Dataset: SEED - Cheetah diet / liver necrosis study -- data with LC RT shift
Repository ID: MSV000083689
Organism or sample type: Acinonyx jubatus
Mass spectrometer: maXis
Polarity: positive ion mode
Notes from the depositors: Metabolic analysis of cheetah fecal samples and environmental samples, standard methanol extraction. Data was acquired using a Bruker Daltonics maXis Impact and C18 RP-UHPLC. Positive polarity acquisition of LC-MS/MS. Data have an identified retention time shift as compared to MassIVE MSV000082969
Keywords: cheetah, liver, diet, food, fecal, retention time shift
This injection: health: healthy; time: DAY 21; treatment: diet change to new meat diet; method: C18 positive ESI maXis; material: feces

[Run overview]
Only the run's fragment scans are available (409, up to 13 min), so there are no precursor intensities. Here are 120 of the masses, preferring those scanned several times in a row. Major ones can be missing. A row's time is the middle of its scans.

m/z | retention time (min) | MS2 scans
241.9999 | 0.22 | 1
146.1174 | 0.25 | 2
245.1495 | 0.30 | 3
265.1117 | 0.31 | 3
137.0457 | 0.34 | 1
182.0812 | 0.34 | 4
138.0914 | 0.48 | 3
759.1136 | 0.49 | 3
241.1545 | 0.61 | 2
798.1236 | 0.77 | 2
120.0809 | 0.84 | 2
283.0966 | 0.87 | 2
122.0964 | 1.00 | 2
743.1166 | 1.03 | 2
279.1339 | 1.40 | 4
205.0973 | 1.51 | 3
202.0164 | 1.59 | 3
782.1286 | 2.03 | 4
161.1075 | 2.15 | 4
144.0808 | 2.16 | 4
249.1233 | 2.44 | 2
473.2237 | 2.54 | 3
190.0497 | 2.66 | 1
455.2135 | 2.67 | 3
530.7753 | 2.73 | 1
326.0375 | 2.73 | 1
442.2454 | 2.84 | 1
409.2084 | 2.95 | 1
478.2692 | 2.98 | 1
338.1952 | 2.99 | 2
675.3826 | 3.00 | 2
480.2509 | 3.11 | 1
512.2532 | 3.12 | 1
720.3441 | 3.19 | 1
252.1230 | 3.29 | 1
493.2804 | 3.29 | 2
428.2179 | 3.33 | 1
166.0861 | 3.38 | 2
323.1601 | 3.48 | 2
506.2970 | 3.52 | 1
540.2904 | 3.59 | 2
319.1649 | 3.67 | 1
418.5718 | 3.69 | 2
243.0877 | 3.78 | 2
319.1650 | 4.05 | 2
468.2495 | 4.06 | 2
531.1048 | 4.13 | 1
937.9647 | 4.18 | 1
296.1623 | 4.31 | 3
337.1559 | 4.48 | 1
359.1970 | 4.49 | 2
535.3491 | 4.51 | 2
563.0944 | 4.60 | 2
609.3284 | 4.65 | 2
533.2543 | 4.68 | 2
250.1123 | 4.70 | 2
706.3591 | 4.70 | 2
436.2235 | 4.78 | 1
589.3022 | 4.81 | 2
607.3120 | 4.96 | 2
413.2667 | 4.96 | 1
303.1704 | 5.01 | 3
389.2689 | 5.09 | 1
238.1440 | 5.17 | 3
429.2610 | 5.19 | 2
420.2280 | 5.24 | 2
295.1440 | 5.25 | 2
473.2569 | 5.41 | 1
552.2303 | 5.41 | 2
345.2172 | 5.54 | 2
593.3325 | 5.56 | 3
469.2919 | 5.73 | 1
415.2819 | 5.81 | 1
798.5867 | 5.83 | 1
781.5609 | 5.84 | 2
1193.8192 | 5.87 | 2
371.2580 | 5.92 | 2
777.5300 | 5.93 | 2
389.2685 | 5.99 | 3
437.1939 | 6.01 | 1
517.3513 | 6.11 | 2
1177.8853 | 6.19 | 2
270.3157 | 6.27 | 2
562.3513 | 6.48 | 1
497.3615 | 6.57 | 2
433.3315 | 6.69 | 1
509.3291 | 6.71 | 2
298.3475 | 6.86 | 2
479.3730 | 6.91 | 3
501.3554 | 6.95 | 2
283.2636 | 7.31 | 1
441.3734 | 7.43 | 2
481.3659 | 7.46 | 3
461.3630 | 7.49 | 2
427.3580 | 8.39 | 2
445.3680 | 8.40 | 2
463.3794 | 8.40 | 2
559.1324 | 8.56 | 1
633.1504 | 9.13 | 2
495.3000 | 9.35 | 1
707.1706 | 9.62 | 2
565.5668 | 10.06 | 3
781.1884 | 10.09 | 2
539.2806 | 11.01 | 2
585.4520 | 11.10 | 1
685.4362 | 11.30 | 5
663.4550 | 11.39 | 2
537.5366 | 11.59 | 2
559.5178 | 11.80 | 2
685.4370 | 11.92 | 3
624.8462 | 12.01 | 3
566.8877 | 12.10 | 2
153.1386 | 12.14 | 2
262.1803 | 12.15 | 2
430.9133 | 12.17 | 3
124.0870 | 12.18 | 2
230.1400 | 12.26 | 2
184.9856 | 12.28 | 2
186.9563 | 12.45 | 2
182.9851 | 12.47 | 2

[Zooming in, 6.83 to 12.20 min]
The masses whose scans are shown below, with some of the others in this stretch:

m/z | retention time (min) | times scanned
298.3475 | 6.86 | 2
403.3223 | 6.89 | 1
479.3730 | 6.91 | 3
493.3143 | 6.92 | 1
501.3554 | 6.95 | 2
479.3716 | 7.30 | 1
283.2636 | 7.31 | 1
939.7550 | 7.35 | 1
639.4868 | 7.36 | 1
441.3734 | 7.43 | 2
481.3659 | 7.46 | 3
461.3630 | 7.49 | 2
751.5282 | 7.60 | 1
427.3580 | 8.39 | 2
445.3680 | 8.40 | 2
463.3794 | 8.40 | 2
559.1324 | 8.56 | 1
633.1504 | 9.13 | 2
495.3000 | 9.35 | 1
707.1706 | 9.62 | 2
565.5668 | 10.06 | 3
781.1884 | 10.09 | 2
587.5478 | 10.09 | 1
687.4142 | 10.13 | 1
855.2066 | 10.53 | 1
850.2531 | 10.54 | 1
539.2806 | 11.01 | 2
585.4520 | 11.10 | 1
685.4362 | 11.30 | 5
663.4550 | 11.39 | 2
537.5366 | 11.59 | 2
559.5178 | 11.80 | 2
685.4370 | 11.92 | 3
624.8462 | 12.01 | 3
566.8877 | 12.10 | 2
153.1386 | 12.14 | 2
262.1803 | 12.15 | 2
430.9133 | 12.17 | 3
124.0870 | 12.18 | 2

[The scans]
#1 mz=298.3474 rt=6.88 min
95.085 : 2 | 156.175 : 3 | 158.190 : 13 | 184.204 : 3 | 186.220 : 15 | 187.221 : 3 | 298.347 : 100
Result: Ion formula C20H44N+; adduct and structure open. This scan alone may not settle the call.

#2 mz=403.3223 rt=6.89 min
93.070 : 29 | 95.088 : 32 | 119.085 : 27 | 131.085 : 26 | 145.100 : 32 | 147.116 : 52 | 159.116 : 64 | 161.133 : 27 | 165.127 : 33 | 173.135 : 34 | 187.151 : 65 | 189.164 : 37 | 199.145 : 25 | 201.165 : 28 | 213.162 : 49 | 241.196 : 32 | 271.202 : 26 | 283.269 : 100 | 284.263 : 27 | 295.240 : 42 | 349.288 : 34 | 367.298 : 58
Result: Ion formula C26H43O3+; adduct and structure open. This scan alone may not settle the call.

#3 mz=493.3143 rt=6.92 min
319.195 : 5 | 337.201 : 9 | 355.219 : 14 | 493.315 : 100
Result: Ion formula probably C26H46NaO7+. This scan alone may not settle the call.

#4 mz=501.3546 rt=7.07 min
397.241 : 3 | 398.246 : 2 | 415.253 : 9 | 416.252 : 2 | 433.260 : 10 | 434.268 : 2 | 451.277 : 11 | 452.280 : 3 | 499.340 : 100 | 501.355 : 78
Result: Ion formula C29H50NaO5+; adduct and structure open. This ion alone may not settle the call.

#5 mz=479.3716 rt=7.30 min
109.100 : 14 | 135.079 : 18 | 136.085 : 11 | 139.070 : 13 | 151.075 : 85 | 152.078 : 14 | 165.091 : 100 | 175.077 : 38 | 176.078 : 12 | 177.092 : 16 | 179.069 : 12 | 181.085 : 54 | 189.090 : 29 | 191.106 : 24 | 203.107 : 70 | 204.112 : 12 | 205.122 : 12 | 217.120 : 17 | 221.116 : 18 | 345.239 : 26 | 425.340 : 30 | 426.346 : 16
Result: Ion formula probably C29H51O5+. This ion alone may not settle the call. Confidence 0.67.
Fragment ions:
- 425.340 = C29H45O2+ (3 H2O lost)
- 205.122 = C13H17O2+
- 203.107 = C13H15O2+
- 191.106 = C12H15O2+
- 189.090 = C12H13O2+
- 181.085 = C10H13O3+
- 165.091 = C10H13O2+
- 151.075 = C9H11O2+

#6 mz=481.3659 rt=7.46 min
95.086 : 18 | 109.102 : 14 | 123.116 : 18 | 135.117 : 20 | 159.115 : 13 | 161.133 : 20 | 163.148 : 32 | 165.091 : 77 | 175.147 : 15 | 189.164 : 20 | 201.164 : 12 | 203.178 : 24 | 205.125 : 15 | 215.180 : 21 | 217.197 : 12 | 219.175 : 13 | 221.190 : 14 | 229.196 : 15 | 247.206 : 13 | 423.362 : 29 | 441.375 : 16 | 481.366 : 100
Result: C30H50NaO3+; most likely C30H50O3 as [M+Na]+. No structure assigned. Confidence 0.85.
Fragment ions:
- 481.366 = C30H50NaO3+ precursor
- 423.362 = C30H47O+
- 247.206 = C17H27O+
- 229.196 = C17H25+
- 221.190 = C15H25O+
- 219.175 = C15H23O+
- 215.180 = C16H23+
- 201.164 = C15H21+
- 189.164 = C14H21+
- 175.147 = C13H19+
- 165.091 = C10H13O2+
- 163.148 = C12H19+
- 161.133 = C12H17+
- 135.117 = C10H15+
- 123.116 = C9H15+
- 95.086 = C7H11+

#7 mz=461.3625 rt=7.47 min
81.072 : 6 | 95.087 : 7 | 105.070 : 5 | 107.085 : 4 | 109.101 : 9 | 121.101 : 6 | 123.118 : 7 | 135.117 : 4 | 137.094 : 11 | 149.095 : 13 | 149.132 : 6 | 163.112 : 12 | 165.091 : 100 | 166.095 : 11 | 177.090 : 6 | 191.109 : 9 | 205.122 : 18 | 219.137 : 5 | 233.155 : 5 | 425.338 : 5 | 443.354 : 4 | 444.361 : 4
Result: Tentatively 13'-carboxy-alpha-tocopherol, Cc1c(C)c2c(c(C)c1O)CCC(C)(CCCC(C)CCCC(C)CCCC(C)C(=O)O)O2 or a related isomer (C29H48O4, [M+H]+). Confidence 0.53. Likely class: Prenol lipids.
Fragment ions:
- 443.354 = C29H47O3+ (H2O lost)
- 219.137 = C14H19O2+
- 205.122 = C13H17O2+
- 177.090 = C11H13O2+
- 165.091 = C10H13O2+
- 163.112 = C11H15O+
- 149.132 = C11H17+
- 149.095 = C10H13O+
- 135.117 = C10H15+
- 121.101 = C9H13+
- 109.101 = C8H13+
- 107.085 = C8H11+
- 105.070 = C8H9+

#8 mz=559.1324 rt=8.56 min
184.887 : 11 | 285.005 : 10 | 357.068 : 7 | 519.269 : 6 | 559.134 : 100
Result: C25H27N4O7S2+; most likely C25H26N4O7S2 as [M+H]+. No structure assigned. This scan alone may not settle the call. Confidence 0.75.
Ranked candidates for C25H26N4O7S2 [M+H]+:
- COc1cccc(C=NNC(=O)C2CN(S(=O)(=O)c3ccccc3)CCN2S(=O)(=O)c2ccccc2)c1O (26%)
- COc1cc(C=NNC(=O)C2CN(S(=O)(=O)c3ccccc3)CCN2S(=O)(=O)c2ccccc2)ccc1O (7%)
- other (67%)

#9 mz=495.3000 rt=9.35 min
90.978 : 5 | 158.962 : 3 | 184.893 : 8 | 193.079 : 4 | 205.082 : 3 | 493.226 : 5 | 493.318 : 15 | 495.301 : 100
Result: Ion formula probably C33H39N2O2+. This scan alone may not settle the call.

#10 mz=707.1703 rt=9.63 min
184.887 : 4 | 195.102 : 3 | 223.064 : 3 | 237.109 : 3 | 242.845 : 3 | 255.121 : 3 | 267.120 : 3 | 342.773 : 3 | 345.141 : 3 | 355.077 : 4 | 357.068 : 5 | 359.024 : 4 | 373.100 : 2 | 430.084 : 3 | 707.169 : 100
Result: Reads as siloxane background ion. This scan alone may not settle the call. Confidence 0.93.

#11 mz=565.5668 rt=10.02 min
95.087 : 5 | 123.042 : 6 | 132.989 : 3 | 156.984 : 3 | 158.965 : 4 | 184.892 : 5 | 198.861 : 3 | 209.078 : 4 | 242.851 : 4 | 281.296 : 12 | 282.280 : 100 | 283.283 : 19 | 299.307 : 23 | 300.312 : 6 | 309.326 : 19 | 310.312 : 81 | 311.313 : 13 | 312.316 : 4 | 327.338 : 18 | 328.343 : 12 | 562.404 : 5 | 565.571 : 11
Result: Ion formula C36H73N2O2+; adduct and structure open.

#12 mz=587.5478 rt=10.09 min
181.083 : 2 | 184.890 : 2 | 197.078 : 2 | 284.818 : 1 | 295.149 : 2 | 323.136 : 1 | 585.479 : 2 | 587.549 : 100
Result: Ion formula C36H72N2NaO2+; adduct and structure open. This ion alone may not settle the call.

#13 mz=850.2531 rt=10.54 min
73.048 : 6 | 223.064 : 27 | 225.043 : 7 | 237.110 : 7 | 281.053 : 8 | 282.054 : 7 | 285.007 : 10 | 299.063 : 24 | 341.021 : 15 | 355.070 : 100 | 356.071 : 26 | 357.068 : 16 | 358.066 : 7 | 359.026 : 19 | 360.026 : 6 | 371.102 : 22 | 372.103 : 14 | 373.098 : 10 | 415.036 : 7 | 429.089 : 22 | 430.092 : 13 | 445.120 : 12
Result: Reads as siloxane background ion. Confidence 0.95.

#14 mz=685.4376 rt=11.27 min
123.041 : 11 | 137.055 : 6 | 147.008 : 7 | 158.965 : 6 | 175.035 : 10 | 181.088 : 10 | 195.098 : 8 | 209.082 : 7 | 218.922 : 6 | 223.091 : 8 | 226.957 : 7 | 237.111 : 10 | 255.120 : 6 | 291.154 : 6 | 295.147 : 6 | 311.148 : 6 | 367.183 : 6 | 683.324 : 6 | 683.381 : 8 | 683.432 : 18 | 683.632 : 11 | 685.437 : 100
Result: Ion formula probably C42H63NaO4P+. This ion alone may not settle the call.

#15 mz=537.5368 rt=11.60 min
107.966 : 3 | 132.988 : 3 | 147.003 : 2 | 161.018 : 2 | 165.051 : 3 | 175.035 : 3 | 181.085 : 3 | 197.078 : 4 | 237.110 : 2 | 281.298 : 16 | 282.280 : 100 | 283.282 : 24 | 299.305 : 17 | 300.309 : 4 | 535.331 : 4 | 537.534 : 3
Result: C34H69N2O2+; most likely C34H68N2O2 as [M+H]+. No structure assigned. This scan alone may not settle the call. Confidence 0.70.
Fragment ions:
- 537.534 = C34H69N2O2+ precursor
- 299.305 = C18H39N2O+
- 282.280 = C18H36NO+
Ranked candidates for C34H68N2O2 [M+H]+:
- N-[2-(hexadecanoylamino)ethyl]hexadecanamide, CCCCCCCCCCCCCCCC(=O)NCCNC(=O)CCCCCCCCCCCCCCC (32%)
- 2-hexyl-N-[2-(2-hexyldecanoylamino)ethyl]decanamide, CCCCCCCCC(CCCCCC)C(=O)NCCNC(=O)C(CCCCCC)CCCCCCCC (5%)
- other (63%)

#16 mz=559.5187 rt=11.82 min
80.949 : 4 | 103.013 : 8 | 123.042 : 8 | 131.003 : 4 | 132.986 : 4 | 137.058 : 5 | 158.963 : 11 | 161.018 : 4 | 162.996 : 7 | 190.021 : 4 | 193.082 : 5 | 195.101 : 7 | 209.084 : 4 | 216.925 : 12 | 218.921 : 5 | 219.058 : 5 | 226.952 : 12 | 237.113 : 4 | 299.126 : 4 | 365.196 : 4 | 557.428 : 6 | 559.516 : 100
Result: Reads as inorganic or metal-containing ion. This scan alone may not settle the call. Confidence 0.78.

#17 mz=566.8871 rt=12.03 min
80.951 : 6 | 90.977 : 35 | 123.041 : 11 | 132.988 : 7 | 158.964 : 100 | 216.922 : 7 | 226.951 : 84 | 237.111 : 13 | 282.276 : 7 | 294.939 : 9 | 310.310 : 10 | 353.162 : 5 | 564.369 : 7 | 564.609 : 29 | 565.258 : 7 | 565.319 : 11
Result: Reads as salt cluster ion. Confidence 0.80.

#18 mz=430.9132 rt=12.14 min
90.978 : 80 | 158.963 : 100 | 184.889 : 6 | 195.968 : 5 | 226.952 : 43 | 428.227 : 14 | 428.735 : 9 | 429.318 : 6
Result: Reads as salt cluster ion. Confidence 0.84.

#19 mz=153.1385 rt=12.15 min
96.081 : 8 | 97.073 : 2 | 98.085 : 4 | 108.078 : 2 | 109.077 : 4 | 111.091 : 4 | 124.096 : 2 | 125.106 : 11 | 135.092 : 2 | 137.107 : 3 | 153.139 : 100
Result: Ion formula C9H17N2+; adduct and structure open. Confidence 0.98. Likely class: Azepanes. This scan alone may not settle the call.
Fragment ions:
- 153.139 = C9H17N2+ precursor
- 137.107 = C8H13N2+ (CH4 lost)
- 125.106 = C7H13N2+ (C2H4 lost)
- 111.091 = C6H11N2+ (C3H6 lost)
- 109.077 = C6H9N2+ (C3H8 lost)
- 96.081 = C6H10N+ (C3H7N lost)

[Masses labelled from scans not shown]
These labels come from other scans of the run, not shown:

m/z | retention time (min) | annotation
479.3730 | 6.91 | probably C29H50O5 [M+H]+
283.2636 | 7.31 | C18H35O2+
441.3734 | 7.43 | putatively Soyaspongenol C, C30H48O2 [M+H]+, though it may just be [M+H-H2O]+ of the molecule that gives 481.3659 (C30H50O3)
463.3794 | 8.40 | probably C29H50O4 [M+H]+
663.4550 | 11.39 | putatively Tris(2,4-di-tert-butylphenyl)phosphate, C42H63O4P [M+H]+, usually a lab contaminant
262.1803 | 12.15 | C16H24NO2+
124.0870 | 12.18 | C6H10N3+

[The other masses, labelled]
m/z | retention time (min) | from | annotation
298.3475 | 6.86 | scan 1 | probably C20H44N+
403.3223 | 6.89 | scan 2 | probably C26H43O3+
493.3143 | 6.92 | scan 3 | tentatively C26H46NaO7+
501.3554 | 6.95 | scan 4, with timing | probably [M+Na]+ of the molecule that gives 479.3730 (C29H50O5)
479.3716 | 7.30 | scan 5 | tentatively C29H51O5+
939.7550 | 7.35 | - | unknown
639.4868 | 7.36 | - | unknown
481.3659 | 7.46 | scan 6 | probably C30H50O3 [M+Na]+
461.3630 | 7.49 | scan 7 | tentatively 13'-carboxy-alpha-tocopherol or an isomer, C29H48O4 [M+H]+
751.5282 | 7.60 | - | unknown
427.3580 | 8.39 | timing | probably [M+H-2H2O]+ of the molecule that gives 463.3794 (C29H50O4)
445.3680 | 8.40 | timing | probably [M+H-H2O]+ of the molecule that gives 463.3794 (C29H50O4)
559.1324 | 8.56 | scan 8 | probably C25H26N4O7S2 [M+H]+
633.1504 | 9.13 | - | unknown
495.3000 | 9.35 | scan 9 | tentatively C33H39N2O2+
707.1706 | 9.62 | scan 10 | probably a siloxane background ion
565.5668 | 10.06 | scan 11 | probably C36H73N2O2+
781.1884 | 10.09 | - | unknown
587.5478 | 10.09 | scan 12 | probably C36H72N2NaO2+
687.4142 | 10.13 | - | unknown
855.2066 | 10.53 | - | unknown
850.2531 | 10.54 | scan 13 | probably a siloxane background ion
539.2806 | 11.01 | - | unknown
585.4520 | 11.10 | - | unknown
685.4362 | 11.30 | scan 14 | tentatively C42H63NaO4P+
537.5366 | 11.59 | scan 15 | probably C34H68N2O2 [M+H]+
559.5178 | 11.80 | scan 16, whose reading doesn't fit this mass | unknown
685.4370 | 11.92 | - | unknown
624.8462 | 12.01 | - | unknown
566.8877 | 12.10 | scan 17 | probably a salt cluster ion
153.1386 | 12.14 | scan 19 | probably C9H17N2+
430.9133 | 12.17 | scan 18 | probably a salt cluster ion

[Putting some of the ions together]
- At 6.91 min, 2 masses probably come from one molecule, C29H50O5: 479.3730 [M+H]+ and 501.3554 [M+Na]+.
- At 8.40 min, 3 masses probably come from one molecule, C29H50O4: 463.3794 [M+H]+, 445.3680 [M+H-H2O]+ and 427.3580 [M+H-2H2O]+.